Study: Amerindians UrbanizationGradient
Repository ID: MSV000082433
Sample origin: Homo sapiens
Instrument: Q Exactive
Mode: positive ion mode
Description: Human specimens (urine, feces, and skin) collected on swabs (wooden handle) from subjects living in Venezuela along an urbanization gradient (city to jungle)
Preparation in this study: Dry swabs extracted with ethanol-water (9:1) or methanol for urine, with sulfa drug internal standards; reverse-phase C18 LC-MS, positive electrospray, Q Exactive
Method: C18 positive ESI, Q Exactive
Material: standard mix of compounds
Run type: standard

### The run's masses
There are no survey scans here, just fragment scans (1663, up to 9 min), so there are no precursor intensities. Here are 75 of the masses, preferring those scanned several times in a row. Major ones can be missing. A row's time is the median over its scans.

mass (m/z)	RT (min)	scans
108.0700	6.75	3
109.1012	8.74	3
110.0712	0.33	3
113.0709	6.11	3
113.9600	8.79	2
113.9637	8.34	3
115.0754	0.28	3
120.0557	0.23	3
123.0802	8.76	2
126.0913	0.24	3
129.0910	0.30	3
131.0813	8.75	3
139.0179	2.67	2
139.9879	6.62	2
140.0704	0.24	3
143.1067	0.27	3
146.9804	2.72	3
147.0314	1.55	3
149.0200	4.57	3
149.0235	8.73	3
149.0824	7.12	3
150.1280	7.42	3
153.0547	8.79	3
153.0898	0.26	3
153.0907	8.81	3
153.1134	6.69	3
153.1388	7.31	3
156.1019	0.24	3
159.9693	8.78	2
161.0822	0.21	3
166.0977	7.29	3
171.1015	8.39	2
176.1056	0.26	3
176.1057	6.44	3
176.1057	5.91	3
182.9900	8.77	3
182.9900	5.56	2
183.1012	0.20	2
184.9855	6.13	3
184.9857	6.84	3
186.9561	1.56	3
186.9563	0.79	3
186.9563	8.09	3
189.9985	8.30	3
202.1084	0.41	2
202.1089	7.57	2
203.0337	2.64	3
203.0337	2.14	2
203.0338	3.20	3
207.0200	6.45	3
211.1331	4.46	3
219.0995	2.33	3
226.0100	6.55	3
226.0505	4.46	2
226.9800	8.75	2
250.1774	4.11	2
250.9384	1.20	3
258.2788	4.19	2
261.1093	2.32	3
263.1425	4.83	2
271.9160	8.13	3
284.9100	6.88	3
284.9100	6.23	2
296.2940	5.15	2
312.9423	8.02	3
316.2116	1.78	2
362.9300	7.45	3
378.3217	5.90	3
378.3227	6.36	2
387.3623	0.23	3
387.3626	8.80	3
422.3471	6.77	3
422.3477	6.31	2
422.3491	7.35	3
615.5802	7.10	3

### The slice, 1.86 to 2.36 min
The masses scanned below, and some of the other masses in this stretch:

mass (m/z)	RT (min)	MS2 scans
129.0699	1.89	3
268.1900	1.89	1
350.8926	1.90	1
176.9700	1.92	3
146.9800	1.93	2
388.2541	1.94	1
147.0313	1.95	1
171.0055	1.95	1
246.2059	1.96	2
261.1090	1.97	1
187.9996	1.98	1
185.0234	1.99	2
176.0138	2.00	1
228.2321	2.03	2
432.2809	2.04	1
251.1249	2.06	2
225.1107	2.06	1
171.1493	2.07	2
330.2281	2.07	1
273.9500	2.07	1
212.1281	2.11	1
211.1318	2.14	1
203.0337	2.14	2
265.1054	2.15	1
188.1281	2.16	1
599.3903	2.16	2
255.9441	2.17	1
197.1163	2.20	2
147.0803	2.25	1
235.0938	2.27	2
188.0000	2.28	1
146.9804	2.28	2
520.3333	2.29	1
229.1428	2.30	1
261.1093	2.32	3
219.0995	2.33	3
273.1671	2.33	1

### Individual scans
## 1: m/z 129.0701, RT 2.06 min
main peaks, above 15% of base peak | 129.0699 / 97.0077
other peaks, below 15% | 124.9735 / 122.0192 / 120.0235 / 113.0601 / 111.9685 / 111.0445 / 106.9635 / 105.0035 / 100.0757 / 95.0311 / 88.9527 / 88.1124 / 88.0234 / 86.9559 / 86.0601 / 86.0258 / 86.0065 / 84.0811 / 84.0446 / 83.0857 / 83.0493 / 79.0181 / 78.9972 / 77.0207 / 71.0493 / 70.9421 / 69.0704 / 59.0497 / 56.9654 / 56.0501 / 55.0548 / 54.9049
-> Tentative composition C10H9+.

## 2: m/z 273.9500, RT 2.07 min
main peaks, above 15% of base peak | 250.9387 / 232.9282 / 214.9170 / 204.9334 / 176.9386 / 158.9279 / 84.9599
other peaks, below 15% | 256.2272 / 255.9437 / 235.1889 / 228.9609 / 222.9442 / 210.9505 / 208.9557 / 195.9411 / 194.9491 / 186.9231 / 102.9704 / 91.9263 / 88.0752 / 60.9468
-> Reads as inorganic or metal-containing ion. Estimated probability 0.80.

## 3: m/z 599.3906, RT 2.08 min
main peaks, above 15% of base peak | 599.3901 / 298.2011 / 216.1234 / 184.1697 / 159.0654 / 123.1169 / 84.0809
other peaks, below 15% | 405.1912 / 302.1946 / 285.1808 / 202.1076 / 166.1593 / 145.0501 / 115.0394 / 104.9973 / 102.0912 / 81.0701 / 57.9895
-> Tentative composition C31H55N2O9+. Estimated probability 0.67.
Peak formulas, by exact mass: 81.0701: C6H9+; 84.0809: C5H10N+; 102.0912: C5H12NO+; 115.0394: C5H7O3+; 123.1169: C9H15+; 145.0501: C6H9O4+; 159.0654: C7H11O4+; 166.1593: C11H20N+; 184.1697: C11H22NO+; 202.1076: C9H16NO4+; 216.1234: C10H18NO4+; 285.1808: C14H25N2O4+; 298.2011: C16H28NO4+; 599.3901: C31H55N2O9+ (precursor)

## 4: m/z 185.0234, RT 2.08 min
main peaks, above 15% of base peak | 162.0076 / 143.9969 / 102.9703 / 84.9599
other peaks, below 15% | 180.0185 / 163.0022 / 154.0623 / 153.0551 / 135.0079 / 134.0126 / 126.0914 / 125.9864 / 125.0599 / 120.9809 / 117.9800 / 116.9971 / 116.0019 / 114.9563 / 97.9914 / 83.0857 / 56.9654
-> Likely calcium adduct ion: CaC5H9N2O3+. Estimated probability 0.93.

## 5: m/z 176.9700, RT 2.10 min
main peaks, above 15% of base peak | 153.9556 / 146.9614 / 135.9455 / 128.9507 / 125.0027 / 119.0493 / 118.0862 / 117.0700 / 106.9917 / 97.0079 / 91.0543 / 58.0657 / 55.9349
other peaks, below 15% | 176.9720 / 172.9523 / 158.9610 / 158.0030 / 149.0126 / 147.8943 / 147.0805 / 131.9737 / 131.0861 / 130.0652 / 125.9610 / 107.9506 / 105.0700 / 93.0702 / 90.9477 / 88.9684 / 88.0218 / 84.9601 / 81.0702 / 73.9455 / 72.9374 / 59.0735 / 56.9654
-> No confident match or formula.

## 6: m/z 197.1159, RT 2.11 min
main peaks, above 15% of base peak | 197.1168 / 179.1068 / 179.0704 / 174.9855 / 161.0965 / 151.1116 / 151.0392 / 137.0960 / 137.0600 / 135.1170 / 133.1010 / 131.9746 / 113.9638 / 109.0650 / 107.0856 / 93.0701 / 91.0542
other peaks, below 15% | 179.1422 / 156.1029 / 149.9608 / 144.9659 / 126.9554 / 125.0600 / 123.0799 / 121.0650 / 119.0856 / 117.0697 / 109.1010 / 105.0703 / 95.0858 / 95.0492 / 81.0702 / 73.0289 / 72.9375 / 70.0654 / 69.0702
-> Tentative composition C11H17O3+. Estimated probability 0.83.
Structure candidates for C11H16O3 [M+H]+, most likely first: Loliolide, CC1(C)CC(O)CC2(C)OC(=O)C=C12 0.11; something else 0.89
Peak formulas, by exact mass: 69.0702: C5H9+ (C6H8O3 lost); 73.0289: C3H5O2+ (C8H12O lost); 81.0702: C6H9+ (C5H8O3 lost); 91.0542: C7H7+ (C4H10O3 lost); 93.0701: C7H9+ (C4H8O3 lost); 95.0492: C6H7O+ (C5H10O2 lost); 95.0858: C7H11+ (C4H6O3 lost); 105.0703: C8H9+ (C3H8O3 lost); 107.0856: C8H11+ (C3H6O3 lost); 109.0650: C7H9O+ (C4H8O2 lost); 109.1010: C8H13+ (C3H4O3 lost); 117.0697: C9H9+; 119.0856: C9H11+ (C2H6O3 lost); 121.0650: C8H9O+ (C3H8O2 lost); 123.0799: C8H11O+ (C3H6O2 lost); 125.0600: C7H9O2+ (C4H8O lost); 133.1010: C10H13+ (CH2O2 + H2O lost); 135.1170: C10H15+ (CH2O3 lost); 137.0600: C8H9O2+ (C3H8O lost); 137.0960: C9H13O+ (C2H4O2 lost); 151.1116: C10H15O+ (CH2O2 lost); 161.0965: C11H13O+ (2 H2O lost); 179.1068: C11H15O2+ (H2O lost); 197.1168: C11H17O3+ (precursor)

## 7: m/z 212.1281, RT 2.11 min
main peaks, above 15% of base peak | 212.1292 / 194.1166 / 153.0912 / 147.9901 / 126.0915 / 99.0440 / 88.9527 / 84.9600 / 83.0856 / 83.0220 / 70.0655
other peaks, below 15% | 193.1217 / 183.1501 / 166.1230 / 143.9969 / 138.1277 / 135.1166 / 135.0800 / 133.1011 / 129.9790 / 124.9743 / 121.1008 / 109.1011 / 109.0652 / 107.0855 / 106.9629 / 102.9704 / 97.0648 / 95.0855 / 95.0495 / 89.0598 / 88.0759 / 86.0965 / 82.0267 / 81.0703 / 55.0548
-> Tentative composition C11H18NO3+. Estimated probability 0.81.
Peak formulas, by exact mass: 55.0548: C4H7+ (C7H11NO3 lost); 70.0655: C4H8N+ (C7H10O3 lost); 81.0703: C6H9+ (C5H9NO3 lost); 83.0856: C6H11+ (C5H7NO3 lost); 86.0965: C5H12N+ (C6H6O3 lost); 88.0759: C4H10NO+ (C7H8O2 lost); 95.0495: C6H7O+ (C5H11NO2 lost); 95.0855: C7H11+ (C4H7NO3 lost); 97.0648: C6H9O+ (C5H9NO2 lost); 99.0440: C5H7O2+ (C6H11NO lost); 107.0855: C8H11+ (C3H7NO3 lost); 109.0652: C7H9O+ (C4H9NO2 lost); 109.1011: C8H13+ (C3H5NO3 lost); 121.1008: C9H13+ (C2H5NO3 lost); 126.0915: C7H12NO+ (C4H6O2 lost); 133.1011: C10H13+ (CH5NO3 lost); 135.0800: C9H11O+ (C2H7NO2 lost); 135.1166: C10H15+ (CH3NO3 lost); 138.1277: C9H16N+ (C2H2O3 lost); 153.0912: C9H13O2+ (C2H5NO lost); 166.1230: C10H16NO+ (CH2O2 lost); 194.1166: C11H16NO2+ (H2O lost); 212.1292: C11H18NO3+ (precursor)

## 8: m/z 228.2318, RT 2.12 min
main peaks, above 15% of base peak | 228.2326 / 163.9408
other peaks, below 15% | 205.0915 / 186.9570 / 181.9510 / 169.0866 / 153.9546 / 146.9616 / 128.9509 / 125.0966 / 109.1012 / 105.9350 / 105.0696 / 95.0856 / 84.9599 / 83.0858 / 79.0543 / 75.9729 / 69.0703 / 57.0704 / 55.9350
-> Reads as inorganic or metal-containing ion. A better scan would help confirm this. Estimated probability 0.78.

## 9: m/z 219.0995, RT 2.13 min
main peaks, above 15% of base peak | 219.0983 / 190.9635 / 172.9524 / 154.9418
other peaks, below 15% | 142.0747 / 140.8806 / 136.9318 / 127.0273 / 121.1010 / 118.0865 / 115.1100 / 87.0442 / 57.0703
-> Tentative composition C11H16NaO3+. Another ion of the same compound would help confirm this. Some main peaks are unassigned, so the spectrum may be mixed.

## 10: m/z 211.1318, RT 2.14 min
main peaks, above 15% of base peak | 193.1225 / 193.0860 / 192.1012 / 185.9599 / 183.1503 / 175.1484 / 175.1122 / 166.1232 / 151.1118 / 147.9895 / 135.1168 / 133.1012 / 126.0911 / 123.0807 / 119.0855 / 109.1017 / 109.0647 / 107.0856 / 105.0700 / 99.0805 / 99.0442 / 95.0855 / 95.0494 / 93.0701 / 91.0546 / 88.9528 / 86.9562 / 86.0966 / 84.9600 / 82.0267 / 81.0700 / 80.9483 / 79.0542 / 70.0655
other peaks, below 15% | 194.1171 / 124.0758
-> Losses from the precursor: H2O to 193.1225, C2H4O2 to 151.1118. Small ions: 166.1232 C10H16NO+, 135.1168 C10H15+, 133.1012 C10H13+, 123.0807 C8H11O+, 119.0855 C9H11+, 109.1017 C8H13+, 107.0856 C8H11+, 105.0700 C8H9+, 95.0855 C7H11+, 95.0494 C6H7O+, 93.0701 C7H9+, 91.0546 C7H7+, 86.0966 C5H12N+, 81.0700 C6H9+, 79.0542 C6H7+.

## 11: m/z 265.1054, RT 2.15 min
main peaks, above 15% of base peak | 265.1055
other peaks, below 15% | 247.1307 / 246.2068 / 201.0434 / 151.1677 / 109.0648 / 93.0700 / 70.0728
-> Tentative composition C12H18NaO5+. Another ion of the same compound would help confirm this.

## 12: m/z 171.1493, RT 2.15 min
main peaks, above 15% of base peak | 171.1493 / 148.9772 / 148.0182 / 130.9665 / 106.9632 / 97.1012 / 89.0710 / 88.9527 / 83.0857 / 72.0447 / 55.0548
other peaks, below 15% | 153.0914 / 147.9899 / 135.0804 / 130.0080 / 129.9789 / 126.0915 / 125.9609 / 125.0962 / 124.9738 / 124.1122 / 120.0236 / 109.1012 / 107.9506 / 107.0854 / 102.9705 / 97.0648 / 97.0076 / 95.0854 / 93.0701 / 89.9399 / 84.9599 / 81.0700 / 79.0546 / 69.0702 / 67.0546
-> C9H19N2O+; most likely C9H18N2O as [M+H]+. No structure assigned.

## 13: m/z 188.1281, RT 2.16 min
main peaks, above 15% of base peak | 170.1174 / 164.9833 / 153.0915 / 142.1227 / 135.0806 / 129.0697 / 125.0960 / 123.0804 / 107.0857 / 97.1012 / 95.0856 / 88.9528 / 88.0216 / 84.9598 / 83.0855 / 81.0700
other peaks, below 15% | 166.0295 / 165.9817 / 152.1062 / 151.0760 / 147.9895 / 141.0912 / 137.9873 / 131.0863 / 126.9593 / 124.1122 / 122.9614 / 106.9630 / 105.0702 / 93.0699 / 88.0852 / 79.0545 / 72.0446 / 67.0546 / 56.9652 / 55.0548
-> Ion formula C9H18NO3+; adduct and structure open. Estimated probability 0.99.
Structure candidates for C9H17NO3 [M+H]+, most likely first: 9-amino-9-oxononanoic acid, NC(=O)CCCCCCCC(=O)O 0.11; something else 0.89
Peak formulas, by exact mass: 55.0548: C4H7+ (C5H11NO3 lost); 79.0545: C6H7+; 81.0700: C6H9+ (C3H9NO3 lost); 83.0855: C6H11+ (C3H7NO3 lost); 93.0699: C7H9+; 95.0856: C7H11+ (C2H7NO3 lost); 97.1012: C7H13+ (C2H5NO3 lost); 105.0702: C8H9+; 107.0857: C8H11+; 123.0804: C8H11O+; 124.1122: C8H14N+ (CH2O2 + H2O lost); 125.0960: C8H13O+ (CH5NO2 lost); 135.0806: C9H11O+ (2 H2O + NH3 lost); 141.0912: C8H13O2+ (CH5NO lost); 142.1227: C8H16NO+ (CH2O2 lost); 152.1062: C9H14NO+ (2 H2O lost); 153.0915: C9H13O2+ (H2O + NH3 lost); 170.1174: C9H16NO2+ (H2O lost)

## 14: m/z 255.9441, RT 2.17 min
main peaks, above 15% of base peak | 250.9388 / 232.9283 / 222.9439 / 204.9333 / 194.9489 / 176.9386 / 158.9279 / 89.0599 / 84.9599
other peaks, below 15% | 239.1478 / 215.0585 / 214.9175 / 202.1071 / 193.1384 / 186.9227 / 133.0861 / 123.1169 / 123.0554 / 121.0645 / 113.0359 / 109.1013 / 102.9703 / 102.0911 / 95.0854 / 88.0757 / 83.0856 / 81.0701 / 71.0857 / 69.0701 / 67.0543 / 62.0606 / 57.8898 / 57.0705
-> Reads as inorganic or metal-containing ion. Estimated probability 0.80.

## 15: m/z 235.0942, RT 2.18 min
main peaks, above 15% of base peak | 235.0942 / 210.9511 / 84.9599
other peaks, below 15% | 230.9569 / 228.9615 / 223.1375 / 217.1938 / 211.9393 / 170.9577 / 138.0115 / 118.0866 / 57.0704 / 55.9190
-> Tentative composition C11H16NaO4+. Another ion of the same compound would help confirm this.

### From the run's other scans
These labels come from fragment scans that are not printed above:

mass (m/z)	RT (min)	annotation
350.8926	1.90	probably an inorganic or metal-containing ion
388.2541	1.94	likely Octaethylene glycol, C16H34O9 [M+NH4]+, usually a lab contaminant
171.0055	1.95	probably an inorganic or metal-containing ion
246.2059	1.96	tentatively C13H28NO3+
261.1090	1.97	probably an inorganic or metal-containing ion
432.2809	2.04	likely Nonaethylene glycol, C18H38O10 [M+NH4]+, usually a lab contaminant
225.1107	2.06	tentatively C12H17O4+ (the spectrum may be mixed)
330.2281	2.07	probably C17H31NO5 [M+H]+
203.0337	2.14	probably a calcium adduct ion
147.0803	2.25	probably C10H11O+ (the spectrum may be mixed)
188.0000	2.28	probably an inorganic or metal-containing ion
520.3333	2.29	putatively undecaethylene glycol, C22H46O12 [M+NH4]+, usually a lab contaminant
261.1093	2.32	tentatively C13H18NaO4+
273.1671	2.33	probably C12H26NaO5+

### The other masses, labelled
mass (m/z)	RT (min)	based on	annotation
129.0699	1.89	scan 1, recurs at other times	tentatively C10H9+ (perhaps background, or a peak's tail)
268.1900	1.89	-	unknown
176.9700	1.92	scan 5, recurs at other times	unknown (perhaps background, or a peak's tail)
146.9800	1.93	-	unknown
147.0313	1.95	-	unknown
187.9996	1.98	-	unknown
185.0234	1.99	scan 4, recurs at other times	probably a calcium adduct ion (perhaps background, or a peak's tail)
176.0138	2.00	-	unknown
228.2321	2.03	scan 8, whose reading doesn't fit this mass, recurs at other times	unknown (perhaps background, or a peak's tail)
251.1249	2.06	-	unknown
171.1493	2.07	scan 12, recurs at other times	probably C9H18N2O [M+H]+ (perhaps background, or a peak's tail)
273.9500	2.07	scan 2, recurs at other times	probably an inorganic or metal-containing ion (perhaps background, or a peak's tail)
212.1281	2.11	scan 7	tentatively C11H18NO3+
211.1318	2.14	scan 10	unknown
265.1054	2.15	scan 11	tentatively C12H18NaO5+
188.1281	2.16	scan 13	C9H18NO3+
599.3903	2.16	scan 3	tentatively C31H55N2O9+
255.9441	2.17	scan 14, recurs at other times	probably an inorganic or metal-containing ion (perhaps background, or a peak's tail)
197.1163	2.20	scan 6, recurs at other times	tentatively C11H17O3+ (perhaps background, or a peak's tail)
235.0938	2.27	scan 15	tentatively C11H16NaO4+
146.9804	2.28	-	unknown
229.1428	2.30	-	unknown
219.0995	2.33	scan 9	tentatively C11H16NaO3+ (the spectrum may be mixed)